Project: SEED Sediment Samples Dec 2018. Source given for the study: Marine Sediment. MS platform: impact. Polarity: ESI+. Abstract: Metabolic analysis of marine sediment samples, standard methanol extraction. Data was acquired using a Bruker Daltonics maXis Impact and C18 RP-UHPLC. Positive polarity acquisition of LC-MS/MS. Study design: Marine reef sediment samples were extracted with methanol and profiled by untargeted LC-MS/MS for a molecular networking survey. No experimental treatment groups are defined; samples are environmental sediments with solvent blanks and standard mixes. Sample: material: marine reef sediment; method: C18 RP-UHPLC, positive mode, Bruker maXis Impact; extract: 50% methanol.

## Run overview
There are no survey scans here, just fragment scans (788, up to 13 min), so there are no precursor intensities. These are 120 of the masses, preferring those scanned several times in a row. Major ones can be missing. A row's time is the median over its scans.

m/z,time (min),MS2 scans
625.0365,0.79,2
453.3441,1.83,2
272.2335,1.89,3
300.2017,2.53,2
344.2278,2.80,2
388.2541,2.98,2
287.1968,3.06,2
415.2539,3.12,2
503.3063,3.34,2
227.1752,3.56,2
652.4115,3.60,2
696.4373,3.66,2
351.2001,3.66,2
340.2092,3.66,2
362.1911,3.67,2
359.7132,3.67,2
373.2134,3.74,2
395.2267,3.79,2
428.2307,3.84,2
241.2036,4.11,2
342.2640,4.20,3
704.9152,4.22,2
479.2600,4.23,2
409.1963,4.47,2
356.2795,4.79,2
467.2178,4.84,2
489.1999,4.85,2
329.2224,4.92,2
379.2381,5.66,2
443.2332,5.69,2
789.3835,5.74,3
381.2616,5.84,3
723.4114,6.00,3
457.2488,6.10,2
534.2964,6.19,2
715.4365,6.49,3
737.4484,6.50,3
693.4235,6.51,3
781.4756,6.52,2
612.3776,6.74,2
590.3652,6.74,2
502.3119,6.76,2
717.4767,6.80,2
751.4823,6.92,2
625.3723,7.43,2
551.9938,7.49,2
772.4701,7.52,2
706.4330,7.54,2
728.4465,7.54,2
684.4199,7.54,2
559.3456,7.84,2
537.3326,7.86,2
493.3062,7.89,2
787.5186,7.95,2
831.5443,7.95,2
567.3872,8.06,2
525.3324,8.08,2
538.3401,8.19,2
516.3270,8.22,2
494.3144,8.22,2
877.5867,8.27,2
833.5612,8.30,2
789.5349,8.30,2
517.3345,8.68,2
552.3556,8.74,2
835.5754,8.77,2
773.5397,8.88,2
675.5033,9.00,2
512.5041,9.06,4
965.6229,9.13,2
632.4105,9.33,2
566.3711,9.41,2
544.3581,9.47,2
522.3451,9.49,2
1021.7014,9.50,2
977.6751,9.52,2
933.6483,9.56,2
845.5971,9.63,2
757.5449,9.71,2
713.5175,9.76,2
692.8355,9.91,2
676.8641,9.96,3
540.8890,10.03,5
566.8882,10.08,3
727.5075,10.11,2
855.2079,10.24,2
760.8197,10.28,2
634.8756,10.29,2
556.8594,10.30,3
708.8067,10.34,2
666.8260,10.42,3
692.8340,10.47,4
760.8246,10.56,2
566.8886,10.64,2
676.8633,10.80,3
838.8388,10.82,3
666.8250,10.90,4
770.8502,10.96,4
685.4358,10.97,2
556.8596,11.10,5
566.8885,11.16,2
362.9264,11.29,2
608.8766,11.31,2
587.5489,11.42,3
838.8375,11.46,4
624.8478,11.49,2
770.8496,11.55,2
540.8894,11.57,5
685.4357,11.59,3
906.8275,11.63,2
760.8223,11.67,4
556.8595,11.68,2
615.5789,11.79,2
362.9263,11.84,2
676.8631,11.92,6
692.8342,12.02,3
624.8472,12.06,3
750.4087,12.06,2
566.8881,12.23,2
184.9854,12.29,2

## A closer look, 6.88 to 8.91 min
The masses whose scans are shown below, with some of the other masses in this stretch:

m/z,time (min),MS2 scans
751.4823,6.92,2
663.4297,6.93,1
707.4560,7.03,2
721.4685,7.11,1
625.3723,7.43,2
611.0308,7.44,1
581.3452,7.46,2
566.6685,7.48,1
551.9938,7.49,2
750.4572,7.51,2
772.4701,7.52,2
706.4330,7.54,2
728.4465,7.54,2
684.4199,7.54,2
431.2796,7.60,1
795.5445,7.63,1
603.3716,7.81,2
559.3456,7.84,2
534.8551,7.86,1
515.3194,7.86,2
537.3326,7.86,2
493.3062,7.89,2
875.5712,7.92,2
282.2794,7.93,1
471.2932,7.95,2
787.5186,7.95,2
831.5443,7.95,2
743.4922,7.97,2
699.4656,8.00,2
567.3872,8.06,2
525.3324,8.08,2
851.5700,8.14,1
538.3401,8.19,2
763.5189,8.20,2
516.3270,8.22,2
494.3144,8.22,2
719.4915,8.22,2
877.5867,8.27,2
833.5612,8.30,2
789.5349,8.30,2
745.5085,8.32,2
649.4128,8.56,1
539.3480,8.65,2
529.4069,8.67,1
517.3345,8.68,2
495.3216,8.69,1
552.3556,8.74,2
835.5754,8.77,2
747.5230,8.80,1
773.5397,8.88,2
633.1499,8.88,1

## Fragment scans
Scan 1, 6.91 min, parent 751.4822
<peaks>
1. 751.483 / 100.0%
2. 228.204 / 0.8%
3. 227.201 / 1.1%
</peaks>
Tentatively CCCCCCCCCCCC(=O)OCCOCCOCCOCCOCCOCCOCCOCCOCCOCCOCCOCCO or a related isomer (C36H72O14, [M+Na]+). (p = 0.58).
Peak assignments:
  751.483 C36H72NaO14+ precursor
  227.201 C14H27O2+

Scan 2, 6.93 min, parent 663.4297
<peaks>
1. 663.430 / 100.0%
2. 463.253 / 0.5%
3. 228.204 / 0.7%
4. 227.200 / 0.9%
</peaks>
Tentatively CCCCCCCCCCCC(=O)OCCOCCOCCOCCOCCOCCOCCOCCOCCOCCO or a related isomer (C32H64O12, [M+Na]+). (p = 0.63).
Peak assignments:
  663.430 C32H64NaO12+ precursor
  463.253 C20H40NaO10+
  227.200 C14H27O2+

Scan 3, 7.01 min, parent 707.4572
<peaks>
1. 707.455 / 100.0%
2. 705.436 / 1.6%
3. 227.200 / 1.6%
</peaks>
Best ion formula, uncertain: C34H68NaO13+. This scan alone may not settle the call.

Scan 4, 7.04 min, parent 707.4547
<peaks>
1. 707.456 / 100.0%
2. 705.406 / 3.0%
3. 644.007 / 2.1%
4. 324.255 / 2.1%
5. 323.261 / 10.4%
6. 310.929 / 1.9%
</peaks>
Best ion formula, uncertain: C34H68NaO13+. This scan alone may not settle the call.

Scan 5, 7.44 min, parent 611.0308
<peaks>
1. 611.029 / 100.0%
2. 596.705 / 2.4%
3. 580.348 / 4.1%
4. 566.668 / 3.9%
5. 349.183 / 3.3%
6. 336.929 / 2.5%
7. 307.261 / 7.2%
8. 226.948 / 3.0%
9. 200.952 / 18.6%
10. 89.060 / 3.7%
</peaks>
Likely inorganic or metal-containing ion. This scan alone may not settle the call. (p = 0.78)

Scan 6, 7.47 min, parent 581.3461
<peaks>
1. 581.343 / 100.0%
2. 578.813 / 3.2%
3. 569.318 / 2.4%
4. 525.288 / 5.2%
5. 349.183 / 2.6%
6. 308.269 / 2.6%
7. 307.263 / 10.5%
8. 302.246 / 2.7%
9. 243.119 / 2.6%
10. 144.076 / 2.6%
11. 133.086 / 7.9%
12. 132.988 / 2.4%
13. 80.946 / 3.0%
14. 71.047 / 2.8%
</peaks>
Best ion formula, uncertain: C33H50NaO7+. This scan alone may not settle the call.

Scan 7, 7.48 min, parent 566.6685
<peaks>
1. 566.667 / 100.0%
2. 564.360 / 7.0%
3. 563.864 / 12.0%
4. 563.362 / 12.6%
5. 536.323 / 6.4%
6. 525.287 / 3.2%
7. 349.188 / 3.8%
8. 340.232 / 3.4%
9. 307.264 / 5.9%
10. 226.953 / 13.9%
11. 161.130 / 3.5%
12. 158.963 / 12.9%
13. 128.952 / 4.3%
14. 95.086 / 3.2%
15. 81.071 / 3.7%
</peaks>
Likely inorganic or metal-containing ion. This scan alone may not settle the call. (p = 0.75)

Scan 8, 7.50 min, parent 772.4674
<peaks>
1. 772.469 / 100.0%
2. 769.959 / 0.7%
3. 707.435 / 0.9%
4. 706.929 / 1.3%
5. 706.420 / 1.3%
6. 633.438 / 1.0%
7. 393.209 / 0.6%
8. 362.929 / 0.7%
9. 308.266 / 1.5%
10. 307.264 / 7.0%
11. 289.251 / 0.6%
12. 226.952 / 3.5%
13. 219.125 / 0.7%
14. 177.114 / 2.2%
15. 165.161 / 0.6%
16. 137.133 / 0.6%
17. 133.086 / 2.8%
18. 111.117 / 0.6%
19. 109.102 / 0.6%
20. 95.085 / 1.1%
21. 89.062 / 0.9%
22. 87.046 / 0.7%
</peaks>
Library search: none. No formula scored well. Small ions: 133.086 C6H13O3+, 111.117 C8H15+. Possible markers: 133.086 (polyethylene glycol unit).

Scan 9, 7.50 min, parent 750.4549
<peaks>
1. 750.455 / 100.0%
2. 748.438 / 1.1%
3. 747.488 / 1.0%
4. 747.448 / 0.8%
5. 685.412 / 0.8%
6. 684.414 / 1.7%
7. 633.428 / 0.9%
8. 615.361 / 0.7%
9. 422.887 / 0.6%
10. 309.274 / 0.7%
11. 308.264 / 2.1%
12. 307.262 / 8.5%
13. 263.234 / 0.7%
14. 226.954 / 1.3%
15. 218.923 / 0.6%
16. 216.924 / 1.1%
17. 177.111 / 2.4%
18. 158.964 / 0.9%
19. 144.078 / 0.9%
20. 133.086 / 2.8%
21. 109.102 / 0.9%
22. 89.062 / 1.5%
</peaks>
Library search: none. No formula scored well. Small ions: 133.086 C6H13O3+. Possible markers: 133.086 (polyethylene glycol unit).

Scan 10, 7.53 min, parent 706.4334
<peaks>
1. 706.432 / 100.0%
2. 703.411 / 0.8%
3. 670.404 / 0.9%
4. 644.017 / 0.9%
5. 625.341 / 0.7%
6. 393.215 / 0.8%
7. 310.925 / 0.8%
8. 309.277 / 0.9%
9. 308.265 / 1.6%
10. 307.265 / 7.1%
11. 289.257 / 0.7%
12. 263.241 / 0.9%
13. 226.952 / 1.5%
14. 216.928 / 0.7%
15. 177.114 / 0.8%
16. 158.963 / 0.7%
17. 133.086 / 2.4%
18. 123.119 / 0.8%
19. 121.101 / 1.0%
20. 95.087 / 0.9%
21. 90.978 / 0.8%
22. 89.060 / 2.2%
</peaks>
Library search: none. No formula scored well. Small ions: 133.086 C6H13O3+, 121.101 C9H13+. Possible markers: 133.086 (polyethylene glycol unit).

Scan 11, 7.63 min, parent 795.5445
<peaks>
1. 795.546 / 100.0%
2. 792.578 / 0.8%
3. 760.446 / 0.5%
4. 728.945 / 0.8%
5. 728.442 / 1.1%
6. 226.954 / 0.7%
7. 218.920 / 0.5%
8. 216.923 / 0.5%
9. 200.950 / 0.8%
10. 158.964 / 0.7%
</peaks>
Best ion formula, uncertain: C39H80NaO14+. This ion alone may not settle the call.

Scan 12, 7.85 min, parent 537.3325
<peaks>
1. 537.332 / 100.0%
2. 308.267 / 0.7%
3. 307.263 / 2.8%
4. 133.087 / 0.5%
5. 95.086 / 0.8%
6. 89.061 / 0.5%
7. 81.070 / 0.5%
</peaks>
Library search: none. No formula scored well. Small ions: 95.086 C7H11+, 81.070 C6H9+.

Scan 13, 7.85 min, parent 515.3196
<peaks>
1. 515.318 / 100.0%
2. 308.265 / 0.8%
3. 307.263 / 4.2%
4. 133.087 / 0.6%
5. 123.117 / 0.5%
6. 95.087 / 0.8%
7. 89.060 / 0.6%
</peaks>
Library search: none. No formula scored well. Small ions: 123.117 C9H15+, 89.060 C4H9O2+.

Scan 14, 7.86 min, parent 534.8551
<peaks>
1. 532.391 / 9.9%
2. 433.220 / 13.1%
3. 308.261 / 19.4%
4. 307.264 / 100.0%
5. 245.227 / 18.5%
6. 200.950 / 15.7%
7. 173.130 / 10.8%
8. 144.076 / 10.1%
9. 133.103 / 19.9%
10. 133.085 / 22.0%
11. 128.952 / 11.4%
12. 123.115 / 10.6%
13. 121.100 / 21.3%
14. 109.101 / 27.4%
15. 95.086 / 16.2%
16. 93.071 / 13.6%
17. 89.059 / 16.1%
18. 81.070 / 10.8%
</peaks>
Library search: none. No formula scored well. Small ions: 95.086 C7H11+, 81.070 C6H9+.

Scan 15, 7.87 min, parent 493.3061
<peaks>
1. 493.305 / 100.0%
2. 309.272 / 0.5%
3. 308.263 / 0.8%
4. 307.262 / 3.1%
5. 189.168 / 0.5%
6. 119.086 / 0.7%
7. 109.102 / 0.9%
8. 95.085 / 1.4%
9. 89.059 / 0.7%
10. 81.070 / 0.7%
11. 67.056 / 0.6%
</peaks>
Best ion formula, uncertain: C30H41N2O4+. This scan alone may not settle the call. (p = 0.70).
Peak assignments:
  493.305 C30H41N2O4+ precursor
  307.262 C20H35O2+
  119.086 C9H11+
  95.085 C7H11+
  81.070 C6H9+

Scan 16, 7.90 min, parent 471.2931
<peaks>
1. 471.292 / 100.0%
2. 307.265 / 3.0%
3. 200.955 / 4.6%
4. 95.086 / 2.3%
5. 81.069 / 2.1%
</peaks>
Best ion formula, uncertain: C25H43O8+. This scan alone may not settle the call.

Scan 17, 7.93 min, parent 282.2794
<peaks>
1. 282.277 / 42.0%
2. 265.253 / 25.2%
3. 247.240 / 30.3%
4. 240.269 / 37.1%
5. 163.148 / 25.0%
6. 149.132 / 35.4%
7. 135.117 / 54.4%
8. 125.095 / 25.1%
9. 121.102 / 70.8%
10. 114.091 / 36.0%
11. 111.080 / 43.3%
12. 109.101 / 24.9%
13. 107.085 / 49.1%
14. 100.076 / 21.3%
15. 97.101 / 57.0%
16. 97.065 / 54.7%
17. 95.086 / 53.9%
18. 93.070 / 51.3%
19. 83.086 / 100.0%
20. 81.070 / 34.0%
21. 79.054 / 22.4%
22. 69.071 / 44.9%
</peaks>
Ion C18H36NO+, likely [M+H]+ of C18H35NO; structure open. (p = 0.84).
Peak assignments:
  282.277 C18H36NO+ precursor
  265.253 C18H33O+ (loss of NH3)
  240.269 C16H34N+ (loss of C2H2O)
  149.132 C11H17+
  135.117 C10H15+
  125.095 C8H13O+
  121.102 C9H13+
  114.091 C6H12NO+
  111.080 C7H11O+
  109.101 C8H13+
  107.085 C8H11+
  100.076 C5H10NO+
  97.101 C7H13+
  97.065 C6H9O+
  95.086 C7H11+
  93.070 C7H9+
  83.086 C6H11+
  81.070 C6H9+
  79.054 C6H7+
  69.071 C5H9+

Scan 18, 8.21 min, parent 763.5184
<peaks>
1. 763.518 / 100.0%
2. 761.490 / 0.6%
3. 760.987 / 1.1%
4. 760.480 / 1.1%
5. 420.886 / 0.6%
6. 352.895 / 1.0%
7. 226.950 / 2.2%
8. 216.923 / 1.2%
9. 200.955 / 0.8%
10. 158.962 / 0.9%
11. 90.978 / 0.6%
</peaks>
Best ion formula, uncertain: C38H76NaO13+. This scan alone may not settle the call.

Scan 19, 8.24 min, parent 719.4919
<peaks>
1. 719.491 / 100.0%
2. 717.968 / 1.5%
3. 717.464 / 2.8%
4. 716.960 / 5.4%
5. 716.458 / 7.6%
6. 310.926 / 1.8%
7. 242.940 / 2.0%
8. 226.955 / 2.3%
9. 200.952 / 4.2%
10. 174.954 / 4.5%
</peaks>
Best ion formula, uncertain: C36H72NaO12+. This ion alone may not settle the call.

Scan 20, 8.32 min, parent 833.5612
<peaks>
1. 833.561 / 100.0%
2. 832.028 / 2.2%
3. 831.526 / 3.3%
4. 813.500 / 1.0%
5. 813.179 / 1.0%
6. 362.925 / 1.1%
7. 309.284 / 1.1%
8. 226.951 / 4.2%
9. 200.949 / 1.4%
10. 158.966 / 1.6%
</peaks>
Best ion formula, uncertain: C42H82NaO14+. This ion alone may not settle the call.

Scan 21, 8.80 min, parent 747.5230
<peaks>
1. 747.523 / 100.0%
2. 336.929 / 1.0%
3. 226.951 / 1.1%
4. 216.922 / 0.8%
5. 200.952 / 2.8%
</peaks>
Best ion formula, uncertain: C38H76NaO12+. This scan alone may not settle the call.

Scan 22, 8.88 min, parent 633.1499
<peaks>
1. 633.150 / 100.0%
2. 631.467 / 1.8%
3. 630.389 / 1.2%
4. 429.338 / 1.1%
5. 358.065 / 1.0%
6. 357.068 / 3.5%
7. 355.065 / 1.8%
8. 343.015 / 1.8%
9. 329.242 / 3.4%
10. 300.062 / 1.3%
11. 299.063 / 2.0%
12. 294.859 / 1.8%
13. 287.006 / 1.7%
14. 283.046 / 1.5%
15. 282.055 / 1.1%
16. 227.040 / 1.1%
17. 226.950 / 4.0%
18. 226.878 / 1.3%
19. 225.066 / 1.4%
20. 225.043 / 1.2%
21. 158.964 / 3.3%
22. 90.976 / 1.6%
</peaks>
Best ion formula, uncertain: C33H31Cl2N4O3S+. This scan alone may not settle the call. (p = 0.69).
Ranked candidates for C33H30Cl2N4O3S [M+H]+:
  Cc1cc(C)c(C2C(C#N)=C(N)N(c3ccc(Cl)c([N+](=O)[O-])c3)C3=C2C(=O)CC(C)(C)C3)cc1CSc1ccc(Cl)cc1, p=0.08
  Cc1cc(CSc2ccc(Cl)cc2)c(C)c(C2C(C#N)=C(N)N(c3cc([N+](=O)[O-])ccc3Cl)C3=C2C(=O)CC(C)(C)C3)c1, p=0.04
  Cc1cc(C)c(C2C(C#N)=C(N)N(c3cc([N+](=O)[O-])ccc3Cl)C3=C2C(=O)CC(C)(C)C3)cc1CSc1ccc(Cl)cc1, p=0.04
  Cc1cc(C)c(C2C(C#N)=C(N)N(c3ccc(Cl)cc3[N+](=O)[O-])C3=C2C(=O)CC(C)(C)C3)cc1CSc1ccc(Cl)cc1, p=0.03
  Cc1cc(CSc2ccc(Cl)cc2)c(C)c(C2C(C#N)=C(N)N(c3ccc(Cl)c([N+](=O)[O-])c3)C3=C2C(=O)CC(C)(C)C3)c1, p=0.03
  other, p=0.78
Peak assignments:
  633.150 C33H31Cl2N4O3S+ precursor
  358.065 C20H12N3O2S+
  300.062 C17H15ClNS+
  287.006 C13H13Cl2OS+
  227.040 C10H12ClN2S+
  225.043 C10H10ClN2O2+
  158.964 C6H3Cl2N+•

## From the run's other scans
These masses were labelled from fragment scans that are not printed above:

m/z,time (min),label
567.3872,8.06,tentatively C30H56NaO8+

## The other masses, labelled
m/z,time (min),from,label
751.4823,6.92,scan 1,"tentatively CCCCCCCCCCCC(=O)OCCOCCOCCOCCOCCOCCOCCOCCOCCOCCOCCOCCO or an isomer, C36H72O14 [M+Na]+, usually a lab contaminant"
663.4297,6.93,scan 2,"tentatively CCCCCCCCCCCC(=O)OCCOCCOCCOCCOCCOCCOCCOCCOCCOCCO or an isomer, C32H64O12 [M+Na]+, usually a lab contaminant"
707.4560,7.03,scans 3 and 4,"tentatively C34H68NaO13+, in a PEG-type series, so probably a contaminant"
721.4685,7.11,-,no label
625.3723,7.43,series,"likely an ethoxylated polymer, one of a series with steps of C2H4O"
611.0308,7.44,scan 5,probably an inorganic or metal-containing ion
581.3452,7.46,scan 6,"tentatively C33H50NaO7+, in a PEG-type series, so probably a contaminant"
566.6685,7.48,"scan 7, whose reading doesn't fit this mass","likely an ethoxylated polymer, one of a series with steps of C2H4O"
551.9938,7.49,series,"likely an ethoxylated polymer, one of a series with steps of C2H4O"
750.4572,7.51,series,"likely an ethoxylated polymer, one of a series with steps of C2H4O"
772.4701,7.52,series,"likely an ethoxylated polymer, one of a series with steps of C2H4O"
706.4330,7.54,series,"likely an ethoxylated polymer, one of a series with steps of C2H4O"
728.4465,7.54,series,"likely an ethoxylated polymer, one of a series with steps of C2H4O"
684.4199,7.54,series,"likely an ethoxylated polymer, one of a series with steps of C2H4O"
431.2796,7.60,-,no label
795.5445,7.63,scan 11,tentatively C39H80NaO14+
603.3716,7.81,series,"likely an ethoxylated polymer, one of a series with steps of C2H4O"
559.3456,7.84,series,"likely an ethoxylated polymer, one of a series with steps of C2H4O"
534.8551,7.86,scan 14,no label
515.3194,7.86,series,"likely an ethoxylated polymer, one of a series with steps of C2H4O"
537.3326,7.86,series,"likely an ethoxylated polymer, one of a series with steps of C2H4O"
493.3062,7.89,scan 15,tentatively C30H41N2O4+
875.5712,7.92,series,"likely an ethoxylated polymer, one of a series with steps of C2H4O"
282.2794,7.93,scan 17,probably C18H35NO [M+H]+
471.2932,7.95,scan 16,"tentatively C25H43O8+, in a PEG-type series, so probably a contaminant"
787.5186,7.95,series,"likely an ethoxylated polymer, one of a series with steps of C2H4O"
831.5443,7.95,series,"likely an ethoxylated polymer, one of a series with steps of C2H4O"
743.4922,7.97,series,"likely an ethoxylated polymer, one of a series with steps of C2H4O"
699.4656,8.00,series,"likely an ethoxylated polymer, one of a series with steps of C2H4O"
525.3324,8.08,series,"likely an ethoxylated polymer, one of a series with steps of C2H4O"
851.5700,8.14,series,"likely an ethoxylated polymer, one of a series with steps of C2H4O"
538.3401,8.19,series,"likely an ethoxylated polymer, one of a series with steps of C2H4O"
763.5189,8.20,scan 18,"tentatively C38H76NaO13+, in a PEG-type series, so probably a contaminant"
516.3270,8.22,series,"likely an ethoxylated polymer, one of a series with steps of C2H4O"
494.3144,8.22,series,"likely an ethoxylated polymer, one of a series with steps of C2H4O"
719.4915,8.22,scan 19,"tentatively C36H72NaO12+, in a PEG-type series, so probably a contaminant"
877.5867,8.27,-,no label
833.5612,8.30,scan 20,tentatively C42H82NaO14+
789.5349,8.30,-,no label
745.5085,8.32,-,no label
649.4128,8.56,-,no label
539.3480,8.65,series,"likely an ethoxylated polymer, one of a series with steps of C2H4O"
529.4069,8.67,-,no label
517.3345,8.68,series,"likely an ethoxylated polymer, one of a series with steps of C2H4O"
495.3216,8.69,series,"likely an ethoxylated polymer, one of a series with steps of C2H4O"
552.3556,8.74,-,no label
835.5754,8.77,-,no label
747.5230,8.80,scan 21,tentatively C38H76NaO12+
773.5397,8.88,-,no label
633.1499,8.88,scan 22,tentatively C33H31Cl2N4O3S+